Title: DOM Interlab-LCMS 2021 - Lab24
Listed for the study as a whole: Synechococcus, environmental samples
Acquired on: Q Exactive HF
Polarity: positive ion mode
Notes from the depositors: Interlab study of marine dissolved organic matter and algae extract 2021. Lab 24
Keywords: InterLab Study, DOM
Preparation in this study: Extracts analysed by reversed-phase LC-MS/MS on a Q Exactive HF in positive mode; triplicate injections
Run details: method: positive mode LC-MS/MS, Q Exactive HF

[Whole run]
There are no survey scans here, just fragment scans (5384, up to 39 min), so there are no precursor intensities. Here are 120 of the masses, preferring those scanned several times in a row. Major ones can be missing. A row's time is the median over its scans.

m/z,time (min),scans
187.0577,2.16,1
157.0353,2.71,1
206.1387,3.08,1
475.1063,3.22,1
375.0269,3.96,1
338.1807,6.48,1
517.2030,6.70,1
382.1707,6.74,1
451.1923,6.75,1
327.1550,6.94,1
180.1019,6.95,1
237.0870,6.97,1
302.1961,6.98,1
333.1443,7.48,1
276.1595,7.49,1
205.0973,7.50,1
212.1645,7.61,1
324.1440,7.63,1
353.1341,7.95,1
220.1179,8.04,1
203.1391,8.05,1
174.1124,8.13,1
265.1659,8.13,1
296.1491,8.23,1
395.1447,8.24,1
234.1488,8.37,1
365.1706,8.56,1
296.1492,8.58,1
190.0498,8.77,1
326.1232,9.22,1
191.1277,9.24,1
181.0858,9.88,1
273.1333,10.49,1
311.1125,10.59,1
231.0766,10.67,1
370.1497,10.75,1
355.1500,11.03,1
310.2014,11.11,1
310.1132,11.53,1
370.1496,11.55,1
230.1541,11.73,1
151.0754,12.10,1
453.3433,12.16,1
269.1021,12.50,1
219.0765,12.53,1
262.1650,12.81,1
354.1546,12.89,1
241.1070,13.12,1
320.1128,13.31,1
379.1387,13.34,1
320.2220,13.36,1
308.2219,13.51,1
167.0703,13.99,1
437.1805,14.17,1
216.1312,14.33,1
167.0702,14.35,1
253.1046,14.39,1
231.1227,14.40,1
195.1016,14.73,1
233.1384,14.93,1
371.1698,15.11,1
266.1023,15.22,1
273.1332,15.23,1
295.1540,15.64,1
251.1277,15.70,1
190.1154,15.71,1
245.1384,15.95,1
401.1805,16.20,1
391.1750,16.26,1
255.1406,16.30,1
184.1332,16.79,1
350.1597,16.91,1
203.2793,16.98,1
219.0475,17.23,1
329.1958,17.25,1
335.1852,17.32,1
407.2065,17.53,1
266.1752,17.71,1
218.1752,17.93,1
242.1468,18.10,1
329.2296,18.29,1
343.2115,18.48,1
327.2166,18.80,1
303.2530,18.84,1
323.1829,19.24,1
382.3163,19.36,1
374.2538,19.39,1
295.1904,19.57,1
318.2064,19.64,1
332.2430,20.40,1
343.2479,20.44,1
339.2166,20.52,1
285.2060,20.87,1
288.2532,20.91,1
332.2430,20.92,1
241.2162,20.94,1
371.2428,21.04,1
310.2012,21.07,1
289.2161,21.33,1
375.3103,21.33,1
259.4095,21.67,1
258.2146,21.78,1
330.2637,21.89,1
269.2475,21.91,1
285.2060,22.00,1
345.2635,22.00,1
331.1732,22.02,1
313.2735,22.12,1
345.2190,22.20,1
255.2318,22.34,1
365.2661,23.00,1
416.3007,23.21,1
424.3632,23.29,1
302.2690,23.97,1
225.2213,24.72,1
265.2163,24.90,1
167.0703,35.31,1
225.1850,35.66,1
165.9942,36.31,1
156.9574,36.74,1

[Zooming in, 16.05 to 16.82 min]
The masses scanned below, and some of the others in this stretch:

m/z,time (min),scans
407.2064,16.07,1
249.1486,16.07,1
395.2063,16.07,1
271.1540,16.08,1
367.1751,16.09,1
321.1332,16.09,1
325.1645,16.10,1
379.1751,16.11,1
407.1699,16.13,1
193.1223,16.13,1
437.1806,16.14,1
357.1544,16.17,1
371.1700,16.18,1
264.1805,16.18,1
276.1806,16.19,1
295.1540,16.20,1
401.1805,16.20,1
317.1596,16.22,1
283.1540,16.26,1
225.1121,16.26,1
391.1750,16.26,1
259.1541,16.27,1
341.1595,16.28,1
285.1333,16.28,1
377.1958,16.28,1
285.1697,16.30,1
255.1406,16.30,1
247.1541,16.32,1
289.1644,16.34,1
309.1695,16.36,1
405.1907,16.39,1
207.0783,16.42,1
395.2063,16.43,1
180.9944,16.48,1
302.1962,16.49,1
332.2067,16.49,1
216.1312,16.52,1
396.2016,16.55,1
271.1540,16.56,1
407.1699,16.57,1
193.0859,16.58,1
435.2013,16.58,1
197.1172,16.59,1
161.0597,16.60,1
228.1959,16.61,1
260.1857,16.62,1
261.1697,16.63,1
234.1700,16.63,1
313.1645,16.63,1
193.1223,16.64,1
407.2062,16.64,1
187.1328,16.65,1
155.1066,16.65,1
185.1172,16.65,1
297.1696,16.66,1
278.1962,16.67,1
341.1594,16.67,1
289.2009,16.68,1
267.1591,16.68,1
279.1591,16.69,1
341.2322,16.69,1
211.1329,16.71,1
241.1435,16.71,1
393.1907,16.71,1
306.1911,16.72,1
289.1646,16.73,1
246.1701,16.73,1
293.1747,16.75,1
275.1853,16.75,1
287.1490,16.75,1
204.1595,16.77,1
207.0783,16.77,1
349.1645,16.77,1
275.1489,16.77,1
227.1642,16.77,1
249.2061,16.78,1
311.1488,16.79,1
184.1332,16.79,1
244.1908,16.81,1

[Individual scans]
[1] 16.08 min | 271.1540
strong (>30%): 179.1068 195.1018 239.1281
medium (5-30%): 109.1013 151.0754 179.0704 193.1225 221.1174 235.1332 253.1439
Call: Composition C14H23O5+; not identified further.
Assigned peaks: 109.1013 = C8H13+ (C6H10O5 lost) | 151.0754 = C9H11O2+ (C5H12O3 lost) | 179.1068 = C11H15O2+ (C3H8O3 lost) | 193.1225 = C12H17O2+ (C2H6O3 lost) | 195.1018 = C11H15O3+ (C3H8O2 lost) | 221.1174 = C13H17O3+ | 235.1332 = C14H19O3+ (2 H2O lost) | 239.1281 = C13H19O4+ (CH4O lost) | 253.1439 = C14H21O4+ (H2O lost)

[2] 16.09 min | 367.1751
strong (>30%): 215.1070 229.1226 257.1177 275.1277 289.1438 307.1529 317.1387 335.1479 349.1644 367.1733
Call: Ion C19H27O7+, likely [M+H]+ of C19H26O7; structure open.
Assigned peaks: 215.1070 = C14H15O2+ (C5H12O5 lost) | 229.1226 = C15H17O2+ (C4H10O5 lost) | 257.1177 = C16H17O3+ | 275.1277 = C16H19O4+ (C3H8O3 lost) | 289.1438 = C17H21O4+ (C2H6O3 lost) | 317.1387 = C18H21O5+ | 349.1644 = C19H25O6+ (H2O lost) | 367.1733 = C19H27O7+ precursor

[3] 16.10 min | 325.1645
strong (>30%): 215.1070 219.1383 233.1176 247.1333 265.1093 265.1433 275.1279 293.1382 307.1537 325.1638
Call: Ion C17H25O6+, likely [M+H]+ of C17H24O6; structure open.
Assigned peaks: 215.1070 = C14H15O2+ | 219.1383 = C14H19O2+ (C3H6O4 lost) | 233.1176 = C14H17O3+ (C3H8O3 lost) | 247.1333 = C15H19O3+ (C2H6O3 lost) | 265.1433 = C15H21O4+ (C2H4O2 lost) | 275.1279 = C16H19O4+ | 293.1382 = C16H21O5+ (CH4O lost) | 307.1537 = C17H23O5+ (H2O lost) | 325.1638 = C17H25O6+ precursor

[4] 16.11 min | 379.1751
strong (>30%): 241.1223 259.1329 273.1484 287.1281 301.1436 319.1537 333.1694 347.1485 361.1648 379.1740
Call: Ion C20H27O7+, likely [M+H]+ of C20H26O7; structure open.
Assigned peaks: 241.1223 = C16H17O2+ (C4H10O5 lost) | 259.1329 = C16H19O3+ (C4H8O4 lost) | 273.1484 = C17H21O3+ (C3H6O4 lost) | 287.1281 = C17H19O4+ (C3H8O3 lost) | 301.1436 = C18H21O4+ (C2H6O3 lost) | 319.1537 = C18H23O5+ (C2H4O2 lost) | 333.1694 = C19H25O5+ (CH2O2 lost) | 347.1485 = C19H23O6+ (CH4O lost) | 361.1648 = C20H25O6+ (H2O lost) | 379.1740 = C20H27O7+ precursor

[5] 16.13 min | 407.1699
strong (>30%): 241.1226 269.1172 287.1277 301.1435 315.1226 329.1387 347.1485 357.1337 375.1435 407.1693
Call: Ion C21H27O8+, likely [M+H]+ of C21H26O8; structure open.
Assigned peaks: 241.1226 = C16H17O2+ (C5H10O6 lost) | 269.1172 = C17H17O3+ (C4H10O5 lost) | 287.1277 = C17H19O4+ (C4H8O4 lost) | 301.1435 = C18H21O4+ (C3H6O4 lost) | 315.1226 = C18H19O5+ (C3H8O3 lost) | 329.1387 = C19H21O5+ (C2H6O3 lost) | 347.1485 = C19H23O6+ (C2H4O2 lost) | 357.1337 = C20H21O6+ | 375.1435 = C20H23O7+ (CH4O lost) | 407.1693 = C21H27O8+ precursor

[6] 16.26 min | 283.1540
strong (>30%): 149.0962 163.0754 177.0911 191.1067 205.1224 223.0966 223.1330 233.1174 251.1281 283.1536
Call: Composition C15H23O5+; not identified further.
Assigned peaks: 149.0962 = C10H13O+ (C5H10O4 lost) | 163.0754 = C10H11O2+ (C5H12O3 lost) | 177.0911 = C11H13O2+ (C4H10O3 lost) | 191.1067 = C12H15O2+ (C3H8O3 lost) | 205.1224 = C13H17O2+ (C2H6O3 lost) | 223.0966 = C12H15O4+ (C3H8O lost) | 223.1330 = C13H19O3+ (C2H4O2 lost) | 233.1174 = C14H17O3+ | 251.1281 = C14H19O4+ (CH4O lost) | 283.1536 = C15H23O5+ precursor

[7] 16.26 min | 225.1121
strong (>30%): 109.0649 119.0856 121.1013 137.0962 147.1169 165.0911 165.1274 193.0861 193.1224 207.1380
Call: Composition C12H17O4+; not identified further.
Assigned peaks: 109.0649 = C7H9O+ (C5H8O3 lost) | 119.0856 = C9H11+ (C3H6O4 lost) | 121.1013 = C9H13+ (C3H4O4 lost) | 137.0962 = C9H13O+ (C3H4O3 lost) | 147.1169 = C11H15+ (CH2O4 lost) | 165.0911 = C10H13O2+ (C2H4O2 lost) | 193.0861 = C11H13O3+ (CH4O lost)

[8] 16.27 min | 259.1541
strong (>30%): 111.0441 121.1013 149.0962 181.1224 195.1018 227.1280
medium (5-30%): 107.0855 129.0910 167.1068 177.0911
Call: Ion C13H23O5+, likely [M+H]+ of C13H22O5; structure open. Class: Fatty Acyls.
Possible structures for C13H22O5 [M+H]+ (probability): dimethyl 6-oxoundecanedioate, COC(=O)CCCCC(=O)CCCCC(=O)OC 0.13 | not listed 0.87
Assigned peaks: 107.0855 = C8H11+ (C5H12O5 lost) | 111.0441 = C6H7O2+ (C7H16O3 lost) | 121.1013 = C9H13+ (C4H10O5 lost) | 129.0910 = C7H13O2+ (C6H10O3 lost) | 149.0962 = C10H13O+ | 167.1068 = C10H15O2+ (C3H8O3 lost) | 177.0911 = C11H13O2+ | 181.1224 = C11H17O2+ (C2H6O3 lost) | 195.1018 = C11H15O3+ | 227.1280 = C12H19O4+ (CH4O lost)

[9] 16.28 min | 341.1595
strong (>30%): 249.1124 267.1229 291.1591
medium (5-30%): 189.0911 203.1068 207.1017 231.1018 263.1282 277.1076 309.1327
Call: Ion C17H25O7+, likely [M+H]+ of C17H24O7; structure open.
Assigned peaks: 189.0911 = C12H13O2+ (C5H12O5 lost) | 203.1068 = C13H15O2+ (C4H10O5 lost) | 207.1017 = C12H15O3+ (C5H10O4 lost) | 231.1018 = C14H15O3+ | 249.1124 = C14H17O4+ (C3H8O3 lost) | 263.1282 = C15H19O4+ (C2H6O3 lost) | 267.1229 = C14H19O5+ (C3H6O2 lost) | 277.1076 = C15H17O5+ | 309.1327 = C16H21O6+ (CH4O lost)

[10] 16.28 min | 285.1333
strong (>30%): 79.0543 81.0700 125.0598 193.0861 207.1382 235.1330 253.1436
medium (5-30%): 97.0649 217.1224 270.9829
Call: Composition C14H21O6+; not identified further.
Assigned peaks: 79.0543 = C6H7+ | 81.0700 = C6H9+ | 97.0649 = C6H9O+ (C8H12O5 lost) | 125.0598 = C7H9O2+ (C7H12O4 lost) | 193.0861 = C11H13O3+ (C3H8O3 lost) | 207.1382 = C13H19O2+ (CH2O4 lost)

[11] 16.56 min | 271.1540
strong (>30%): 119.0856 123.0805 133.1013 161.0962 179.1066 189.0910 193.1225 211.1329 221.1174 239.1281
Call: Composition C14H23O5+; not identified further.
Assigned peaks: 119.0856 = C9H11+ (C5H12O5 lost) | 123.0805 = C8H11O+ (C6H12O4 lost) | 133.1013 = C10H13+ (C4H10O5 lost) | 161.0962 = C11H13O+ | 179.1066 = C11H15O2+ (C3H8O3 lost) | 189.0910 = C12H13O2+ | 193.1225 = C12H17O2+ (C2H6O3 lost) | 211.1329 = C12H19O3+ (C2H4O2 lost) | 221.1174 = C13H17O3+ | 239.1281 = C13H19O4+ (CH4O lost)

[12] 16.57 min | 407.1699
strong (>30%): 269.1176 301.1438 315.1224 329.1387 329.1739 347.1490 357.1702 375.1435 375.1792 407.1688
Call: Ion C21H27O8+, likely [M+H]+ of C21H26O8; structure open.
Assigned peaks: 269.1176 = C17H17O3+ (C4H10O5 lost) | 301.1438 = C18H21O4+ (C3H6O4 lost) | 315.1224 = C18H19O5+ (C3H8O3 lost) | 329.1387 = C19H21O5+ (C2H6O3 lost) | 347.1490 = C19H23O6+ (C2H4O2 lost) | 375.1435 = C20H23O7+ (CH4O lost) | 407.1688 = C21H27O8+ precursor

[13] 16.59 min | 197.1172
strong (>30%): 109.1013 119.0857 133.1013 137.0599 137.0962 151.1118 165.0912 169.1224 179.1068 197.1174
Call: Level 3: related to the [M+H]+ ion of Methyl jasmonate, CCC=CCC1C(=O)CCC1CC(=O)OC, with -C2H4 (-28.0313 Da). Formula C11H16O3, [M+H]+. The formula is firmer than the structure.
Assigned peaks: 109.1013 = C8H13+ (C3H4O3 lost) | 119.0857 = C9H11+ (C2H6O3 lost) | 133.1013 = C10H13+ (CH2O2 + H2O lost) | 137.0599 = C8H9O2+ (C3H8O lost) | 137.0962 = C9H13O+ (C2H4O2 lost) | 151.1118 = C10H15O+ (CH2O2 lost) | 165.0912 = C10H13O2+ (CH4O lost) | 179.1068 = C11H15O2+ (H2O lost) | 197.1174 = C11H17O3+ precursor

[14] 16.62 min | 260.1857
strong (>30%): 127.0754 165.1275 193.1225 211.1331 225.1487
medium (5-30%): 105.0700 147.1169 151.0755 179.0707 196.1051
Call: Ion C13H26NO4+, likely [M+NH4]+ of C13H22O4; structure open.
Assigned peaks: 105.0700 = C8H9+ | 127.0754 = C7H11O2+ (C6H15NO2 lost) | 147.1169 = C11H15+ | 165.1275 = C11H17O+ | 193.1225 = C12H17O2+ | 211.1331 = C12H19O3+ | 225.1487 = C13H21O3+ (H2O + NH3 lost)

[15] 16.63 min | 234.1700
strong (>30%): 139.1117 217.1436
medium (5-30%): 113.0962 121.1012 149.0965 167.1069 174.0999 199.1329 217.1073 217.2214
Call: Tentatively 10-Methoxy-10-oxodecanoic acid, COC(=O)CCCCCCCCC(=O)O or a related isomer (C11H20O4, [M+NH4]+).
Possible structures for C11H20O4 [M+NH4]+ (probability): 10-Methoxy-10-oxodecanoic acid, COC(=O)CCCCCCCCC(=O)O 0.17 | Undecanedioic acid, O=C(O)CCCCCCCCCC(=O)O 0.12 | not listed 0.71
Assigned peaks: 113.0962 = C7H13O+ (C4H11NO3 lost) | 121.1012 = C9H13+ | 139.1117 = C9H15O+ | 149.0965 = C10H13O+ | 167.1069 = C10H15O2+ | 199.1329 = C11H19O3+ (H2O + NH3 lost) | 217.1436 = C11H21O4+ (NH3 lost)

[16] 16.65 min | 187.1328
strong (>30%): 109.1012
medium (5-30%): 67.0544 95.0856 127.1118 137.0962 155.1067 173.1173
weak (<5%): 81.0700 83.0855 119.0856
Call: Ion C10H19O3+, likely [M+H]+ of C10H18O3; structure open.
Possible structures for C10H18O3 [M+H]+ (probability): Methyl 9-oxononanoate, COC(=O)CCCCCCCC=O 0.17 | not listed 0.83
Assigned peaks: 67.0544 = C5H7+ (C5H12O3 lost) | 95.0856 = C7H11+ (C3H8O3 lost) | 109.1012 = C8H13+ (C2H6O3 lost) | 127.1118 = C8H15O+ (C2H4O2 lost) | 137.0962 = C9H13O+ | 155.1067 = C9H15O2+ (CH4O lost) | 173.1173 = C9H17O3+ (CH2 lost)

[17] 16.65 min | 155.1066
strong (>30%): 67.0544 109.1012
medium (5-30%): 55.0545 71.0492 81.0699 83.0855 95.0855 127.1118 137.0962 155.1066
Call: Composition C9H15O2+; not identified further.
Assigned peaks: 55.0545 = C4H7+ (C5H8O2 lost) | 67.0544 = C5H7+ (C4H8O2 lost) | 71.0492 = C4H7O+ (C5H8O lost) | 81.0699 = C6H9+ (C3H6O2 lost) | 83.0855 = C6H11+ (C3H4O2 lost) | 95.0855 = C7H11+ (C2H4O2 lost) | 109.1012 = C8H13+ (CH2O2 lost) | 127.1118 = C8H15O+ (CO lost) | 137.0962 = C9H13O+ (H2O lost) | 155.1066 = C9H15O2+ precursor

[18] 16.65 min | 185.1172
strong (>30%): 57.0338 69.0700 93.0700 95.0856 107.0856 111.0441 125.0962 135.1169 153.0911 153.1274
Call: Ion C10H17O3+, likely [M+H]+ of C10H16O3; structure open.
Assigned peaks: 57.0338 = C3H5O+ (C7H12O2 lost) | 69.0700 = C5H9+ (C5H8O3 lost) | 93.0700 = C7H9+ (C3H8O3 lost) | 95.0856 = C7H11+ (C3H6O3 lost) | 107.0856 = C8H11+ (C2H6O3 lost) | 111.0441 = C6H7O2+ (C4H10O lost) | 125.0962 = C8H13O+ (C2H4O2 lost) | 153.0911 = C9H13O2+ (CH4O lost)

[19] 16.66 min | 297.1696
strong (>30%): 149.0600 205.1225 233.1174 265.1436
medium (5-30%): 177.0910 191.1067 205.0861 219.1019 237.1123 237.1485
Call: Composition C16H25O5+; not identified further.
Assigned peaks: 149.0600 = C9H9O2+ (C7H16O3 lost) | 177.0910 = C11H13O2+ (C5H12O3 lost) | 191.1067 = C12H15O2+ (C4H10O3 lost) | 205.1225 = C13H17O2+ (C3H8O3 lost) | 219.1019 = C13H15O3+ | 233.1174 = C14H17O3+ | 237.1123 = C13H17O4+ (C3H8O lost) | 237.1485 = C14H21O3+ (C2H4O2 lost) | 265.1436 = C15H21O4+ (CH4O lost)

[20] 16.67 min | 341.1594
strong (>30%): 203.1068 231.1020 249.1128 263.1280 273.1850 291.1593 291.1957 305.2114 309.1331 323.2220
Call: Ion C17H25O7+, likely [M+H]+ of C17H24O7; structure open.
Assigned peaks: 203.1068 = C13H15O2+ (C4H10O5 lost) | 231.1020 = C14H15O3+ | 249.1128 = C14H17O4+ (C3H8O3 lost) | 263.1280 = C15H19O4+ (C2H6O3 lost) | 309.1331 = C16H21O6+ (CH4O lost)

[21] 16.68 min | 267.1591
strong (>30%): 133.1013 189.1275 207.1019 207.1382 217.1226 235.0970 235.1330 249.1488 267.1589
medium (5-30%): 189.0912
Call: Composition C15H23O4+; not identified further.
Assigned peaks: 133.1013 = C10H13+ (C5H10O4 lost) | 189.0912 = C12H13O2+ | 189.1275 = C13H17O+ (C2H6O3 lost) | 207.1019 = C12H15O3+ (C3H8O lost) | 207.1382 = C13H19O2+ (C2H4O2 lost) | 217.1226 = C14H17O2+ | 235.1330 = C14H19O3+ (CH4O lost) | 249.1488 = C15H21O3+ (H2O lost) | 267.1589 = C15H23O4+ precursor

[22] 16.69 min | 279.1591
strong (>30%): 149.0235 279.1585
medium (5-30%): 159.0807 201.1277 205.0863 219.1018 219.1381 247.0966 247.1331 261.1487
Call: Composition C16H23O4+; not identified further. Class: Benzene and substituted derivatives.
Assigned peaks: 149.0235 = C8H5O3+ (C8H18O lost) | 159.0807 = C11H11O+ (C5H12O3 lost) | 201.1277 = C14H17O+ (C2H6O3 lost) | 205.0863 = C12H13O3+ (C4H10O lost) | 219.1018 = C13H15O3+ (C3H8O lost) | 219.1381 = C14H19O2+ (C2H4O2 lost) | 247.1331 = C15H19O3+ (CH4O lost) | 261.1487 = C16H21O3+ (H2O lost) | 279.1585 = C16H23O4+ precursor

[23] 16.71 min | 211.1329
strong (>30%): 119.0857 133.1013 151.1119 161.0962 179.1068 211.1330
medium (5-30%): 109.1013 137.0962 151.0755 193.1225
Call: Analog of Methyl jasmonate (CCC=CCC1C(=O)CCC1CC(=O)OC); mass difference -14.0157, -CH2. Formula C12H18O3, [M+H]+. Probably one CH2 fewer (demethylated form or lower homolog); the site is not known. The scaffold is a hypothesis.
Assigned peaks: 109.1013 = C8H13+ (C4H6O3 lost) | 119.0857 = C9H11+ (C3H8O3 lost) | 133.1013 = C10H13+ (C2H6O3 lost) | 137.0962 = C9H13O+ (C3H6O2 lost) | 151.0755 = C9H11O2+ (C3H8O lost) | 151.1119 = C10H15O+ (C2H4O2 lost) | 161.0962 = C11H13O+ | 179.1068 = C11H15O2+ (CH4O lost) | 193.1225 = C12H17O2+ (H2O lost) | 211.1330 = C12H19O3+ precursor

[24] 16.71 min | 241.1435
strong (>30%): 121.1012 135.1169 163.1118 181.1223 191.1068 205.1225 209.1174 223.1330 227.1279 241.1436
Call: Ion C13H21O4+, likely [M+H]+ of C13H20O4; structure open.
Assigned peaks: 121.1012 = C9H13+ (C4H8O4 lost) | 135.1169 = C10H15+ (C3H6O4 lost) | 163.1118 = C11H15O+ (C2H6O3 lost) | 181.1223 = C11H17O2+ (C2H4O2 lost) | 191.1068 = C12H15O2+ | 205.1225 = C13H17O2+ (2 H2O lost) | 209.1174 = C12H17O3+ (CH4O lost) | 223.1330 = C13H19O3+ (H2O lost) | 227.1279 = C12H19O4+ (CH2 lost) | 241.1436 = C13H21O4+ precursor

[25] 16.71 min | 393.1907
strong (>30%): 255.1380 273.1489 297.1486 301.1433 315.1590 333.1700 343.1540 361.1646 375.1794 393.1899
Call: Ion C21H29O7+, likely [M+H]+ of C21H28O7; structure open.
Assigned peaks: 255.1380 = C17H19O2+ (C4H10O5 lost) | 273.1489 = C17H21O3+ (C4H8O4 lost) | 297.1486 = C19H21O3+ | 301.1433 = C18H21O4+ (C3H8O3 lost) | 315.1590 = C19H23O4+ (C2H6O3 lost) | 333.1700 = C19H25O5+ (C2H4O2 lost) | 343.1540 = C20H23O5+ | 361.1646 = C20H25O6+ (CH4O lost) | 375.1794 = C21H27O6+ (H2O lost) | 393.1899 = C21H29O7+ precursor

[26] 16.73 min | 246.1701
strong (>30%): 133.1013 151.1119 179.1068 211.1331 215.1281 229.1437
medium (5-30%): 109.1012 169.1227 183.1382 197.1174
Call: Composition C12H24NO4+; not identified further.
Assigned peaks: 109.1012 = C8H13+ (C4H11NO4 lost) | 133.1013 = C10H13+ | 151.1119 = C10H15O+ | 169.1227 = C10H17O2+ (C2H7NO2 lost) | 179.1068 = C11H15O2+ | 183.1382 = C11H19O2+ (CH5NO2 lost) | 197.1174 = C11H17O3+ | 211.1331 = C12H19O3+ (H2O + NH3 lost) | 215.1281 = C11H19O4+ (CH5N lost) | 229.1437 = C12H21O4+ (NH3 lost)

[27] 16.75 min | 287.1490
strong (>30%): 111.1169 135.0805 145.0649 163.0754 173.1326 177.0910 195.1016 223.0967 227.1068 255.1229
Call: Ion C14H23O6+, likely [M+H]+ of C14H22O6; structure open.
Assigned peaks: 111.1169 = C8H15+ (C6H8O6 lost) | 135.0805 = C9H11O+ (C5H12O5 lost) | 145.0649 = C10H9O+ | 173.1326 = C13H17+ | 177.0910 = C11H13O2+ | 195.1016 = C11H15O3+ (C3H8O3 lost) | 223.0967 = C12H15O4+ | 255.1229 = C13H19O5+ (CH4O lost)

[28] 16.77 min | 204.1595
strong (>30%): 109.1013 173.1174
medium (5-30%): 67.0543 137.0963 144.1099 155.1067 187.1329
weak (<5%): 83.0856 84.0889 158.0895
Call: Composition C10H22NO3+; not identified further.
Assigned peaks: 67.0543 = C5H7+ | 83.0856 = C6H11+ (C4H11NO3 lost) | 109.1013 = C8H13+ | 137.0963 = C9H13O+ | 155.1067 = C9H15O2+ | 173.1174 = C9H17O3+ (CH5N lost) | 187.1329 = C10H19O3+ (NH3 lost)

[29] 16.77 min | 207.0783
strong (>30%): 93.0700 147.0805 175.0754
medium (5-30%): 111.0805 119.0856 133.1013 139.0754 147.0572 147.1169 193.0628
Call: Best ion formula, uncertain: C10H16KO2+. Another ion of the same compound would help confirm this.

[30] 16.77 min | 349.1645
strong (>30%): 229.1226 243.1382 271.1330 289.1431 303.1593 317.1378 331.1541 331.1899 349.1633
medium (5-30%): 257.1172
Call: Composition C19H25O6+; not identified further.
Assigned peaks: 229.1226 = C15H17O2+ (C4H8O4 lost) | 243.1382 = C16H19O2+ (C3H6O4 lost) | 257.1172 = C16H17O3+ (C3H8O3 lost) | 271.1330 = C17H19O3+ (C2H6O3 lost) | 289.1431 = C17H21O4+ (C2H4O2 lost) | 303.1593 = C18H23O4+ (CH2O2 lost) | 317.1378 = C18H21O5+ (CH4O lost) | 331.1541 = C19H23O5+ (H2O lost) | 349.1633 = C19H25O6+ precursor

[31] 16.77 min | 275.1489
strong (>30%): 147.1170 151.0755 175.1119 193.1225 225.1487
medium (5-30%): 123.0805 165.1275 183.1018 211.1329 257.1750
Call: Ion C13H23O6+, likely [M+H]+ of C13H22O6; structure open.
Assigned peaks: 123.0805 = C8H11O+ (C5H12O5 lost) | 147.1170 = C11H15+ | 151.0755 = C9H11O2+ | 165.1275 = C11H17O+ (C2H6O5 lost) | 175.1119 = C12H15O+ | 183.1018 = C10H15O3+ (C3H8O3 lost) | 193.1225 = C12H17O2+ | 211.1329 = C12H19O3+ (CH2O2 + H2O lost)

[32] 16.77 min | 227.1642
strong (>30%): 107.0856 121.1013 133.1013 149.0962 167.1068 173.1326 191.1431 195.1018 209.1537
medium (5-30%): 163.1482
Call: Ion C13H23O3+, likely [M+H]+ of C13H22O3; structure open.
Assigned peaks: 107.0856 = C8H11+ (C5H12O3 lost) | 121.1013 = C9H13+ (C4H10O3 lost) | 133.1013 = C10H13+ | 149.0962 = C10H13O+ | 163.1482 = C12H19+ (CH2O2 + H2O lost) | 167.1068 = C10H15O2+ (C3H8O lost) | 173.1326 = C13H17+ (3 H2O lost) | 191.1431 = C13H19O+ (2 H2O lost) | 209.1537 = C13H21O2+ (H2O lost)

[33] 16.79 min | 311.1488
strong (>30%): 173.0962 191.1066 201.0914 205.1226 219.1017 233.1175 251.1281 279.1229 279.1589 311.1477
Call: Ion C16H23O6+, likely [M+H]+ of C16H22O6; structure open.
Assigned peaks: 173.0962 = C12H13O+ (C4H10O5 lost) | 191.1066 = C12H15O2+ (C4H8O4 lost) | 201.0914 = C13H13O2+ | 205.1226 = C13H17O2+ (C3H6O4 lost) | 219.1017 = C13H15O3+ (C3H8O3 lost) | 233.1175 = C14H17O3+ (C2H6O3 lost) | 251.1281 = C14H19O4+ (C2H4O2 lost) | 279.1229 = C15H19O5+ (CH4O lost) | 311.1477 = C16H23O6+ precursor

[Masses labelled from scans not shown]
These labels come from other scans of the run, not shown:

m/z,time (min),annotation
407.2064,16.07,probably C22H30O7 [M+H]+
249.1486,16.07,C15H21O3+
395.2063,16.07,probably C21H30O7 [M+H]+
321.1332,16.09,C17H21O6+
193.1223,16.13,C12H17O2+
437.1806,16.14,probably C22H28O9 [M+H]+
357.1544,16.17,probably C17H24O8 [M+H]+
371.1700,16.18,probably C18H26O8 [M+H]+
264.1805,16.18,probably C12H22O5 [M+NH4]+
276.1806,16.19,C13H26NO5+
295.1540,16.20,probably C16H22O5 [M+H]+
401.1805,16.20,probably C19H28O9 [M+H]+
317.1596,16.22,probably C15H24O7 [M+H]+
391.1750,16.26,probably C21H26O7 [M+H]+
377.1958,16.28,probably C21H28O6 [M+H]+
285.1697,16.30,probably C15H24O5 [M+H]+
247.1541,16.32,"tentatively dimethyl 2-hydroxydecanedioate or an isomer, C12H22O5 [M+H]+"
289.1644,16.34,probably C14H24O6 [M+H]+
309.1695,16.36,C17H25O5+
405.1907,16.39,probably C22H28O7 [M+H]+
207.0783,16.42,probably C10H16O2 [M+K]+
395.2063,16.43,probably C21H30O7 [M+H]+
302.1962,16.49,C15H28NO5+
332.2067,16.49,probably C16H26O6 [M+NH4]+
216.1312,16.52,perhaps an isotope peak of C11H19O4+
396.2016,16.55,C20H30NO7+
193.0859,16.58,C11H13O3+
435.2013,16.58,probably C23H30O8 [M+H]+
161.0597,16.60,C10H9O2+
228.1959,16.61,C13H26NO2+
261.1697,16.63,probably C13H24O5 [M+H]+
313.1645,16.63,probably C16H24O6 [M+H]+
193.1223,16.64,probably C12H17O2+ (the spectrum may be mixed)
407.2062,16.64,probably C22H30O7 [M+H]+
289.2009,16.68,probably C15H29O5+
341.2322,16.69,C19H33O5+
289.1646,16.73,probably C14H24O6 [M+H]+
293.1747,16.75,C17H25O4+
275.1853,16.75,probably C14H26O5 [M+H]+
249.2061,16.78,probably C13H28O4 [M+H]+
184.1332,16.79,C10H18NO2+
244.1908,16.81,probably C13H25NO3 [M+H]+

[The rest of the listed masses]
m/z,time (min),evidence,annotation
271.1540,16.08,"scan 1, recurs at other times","C14H23O5+ (perhaps background, or a peak's tail)"
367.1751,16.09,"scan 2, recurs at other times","probably C19H26O7 [M+H]+ (perhaps background, or a peak's tail)"
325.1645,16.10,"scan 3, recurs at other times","probably C17H24O6 [M+H]+ (perhaps background, or a peak's tail)"
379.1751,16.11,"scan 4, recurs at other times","probably C20H26O7 [M+H]+ (perhaps background, or a peak's tail)"
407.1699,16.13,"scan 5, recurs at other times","probably C21H26O8 [M+H]+ (perhaps background, or a peak's tail)"
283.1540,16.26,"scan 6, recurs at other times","C15H23O5+ (perhaps background, or a peak's tail)"
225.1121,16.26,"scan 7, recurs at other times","C12H17O4+ (perhaps background, or a peak's tail)"
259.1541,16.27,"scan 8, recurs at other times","probably C13H22O5 [M+H]+ (perhaps background, or a peak's tail)"
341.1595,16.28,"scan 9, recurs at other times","probably C17H24O7 [M+H]+ (perhaps background, or a peak's tail)"
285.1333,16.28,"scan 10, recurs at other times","C14H21O6+ (perhaps background, or a peak's tail)"
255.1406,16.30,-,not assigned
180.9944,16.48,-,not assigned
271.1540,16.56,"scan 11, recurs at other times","C14H23O5+ (perhaps background, or a peak's tail)"
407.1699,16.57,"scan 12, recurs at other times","probably C21H26O8 [M+H]+ (perhaps background, or a peak's tail)"
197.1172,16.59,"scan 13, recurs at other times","probably C11H16O3 [M+H]+ (perhaps background, or a peak's tail)"
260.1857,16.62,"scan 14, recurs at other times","probably C13H22O4 [M+NH4]+ (perhaps background, or a peak's tail)"
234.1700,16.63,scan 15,"tentatively 10-Methoxy-10-oxodecanoic acid or an isomer, C11H20O4 [M+NH4]+, usually a lab contaminant"
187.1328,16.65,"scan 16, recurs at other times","probably C10H18O3 [M+H]+ (perhaps background, or a peak's tail)"
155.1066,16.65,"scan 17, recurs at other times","C9H15O2+ (perhaps background, or a peak's tail)"
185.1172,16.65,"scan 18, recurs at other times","probably C10H16O3 [M+H]+ (perhaps background, or a peak's tail)"
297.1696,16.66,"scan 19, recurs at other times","C16H25O5+ (perhaps background, or a peak's tail)"
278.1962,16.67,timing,probably [M+NH4]+ of the molecule that gives 261.1697 (C13H24O5)
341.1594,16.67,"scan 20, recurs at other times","probably C17H24O7 [M+H]+ (perhaps background, or a peak's tail)"
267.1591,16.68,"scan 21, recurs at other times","C15H23O4+ (perhaps background, or a peak's tail)"
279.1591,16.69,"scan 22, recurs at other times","C16H23O4+ (perhaps background, or a peak's tail)"
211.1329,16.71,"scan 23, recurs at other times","probably C12H18O3 [M+H]+ (perhaps background, or a peak's tail)"
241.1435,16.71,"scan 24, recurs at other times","probably C13H20O4 [M+H]+ (perhaps background, or a peak's tail)"
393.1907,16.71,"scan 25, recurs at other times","probably C21H28O7 [M+H]+ (perhaps background, or a peak's tail)"
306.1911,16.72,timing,probably [M+NH4]+ of the molecule that gives 289.1646 (C14H24O6)
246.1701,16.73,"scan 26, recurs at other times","C12H24NO4+ (perhaps background, or a peak's tail)"
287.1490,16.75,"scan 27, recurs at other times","probably C14H22O6 [M+H]+ (perhaps background, or a peak's tail)"
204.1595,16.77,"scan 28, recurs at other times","C10H22NO3+ (perhaps background, or a peak's tail)"
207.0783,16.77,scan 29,tentatively C10H16KO2+
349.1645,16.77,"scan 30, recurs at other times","C19H25O6+ (perhaps background, or a peak's tail)"
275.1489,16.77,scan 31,probably C13H22O6 [M+H]+
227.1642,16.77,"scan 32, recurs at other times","probably C13H22O3 [M+H]+ (perhaps background, or a peak's tail)"
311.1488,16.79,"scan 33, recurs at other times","probably C16H22O6 [M+H]+ (perhaps background, or a peak's tail)"

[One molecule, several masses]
- At 16.63 min, 2 masses probably come from one molecule, C13H24O5: 261.1697 [M+H]+ and 278.1962 [M+NH4]+.
- At 16.73 min, 2 masses probably come from one molecule, C14H24O6: 289.1646 [M+H]+ and 306.1911 [M+NH4]+.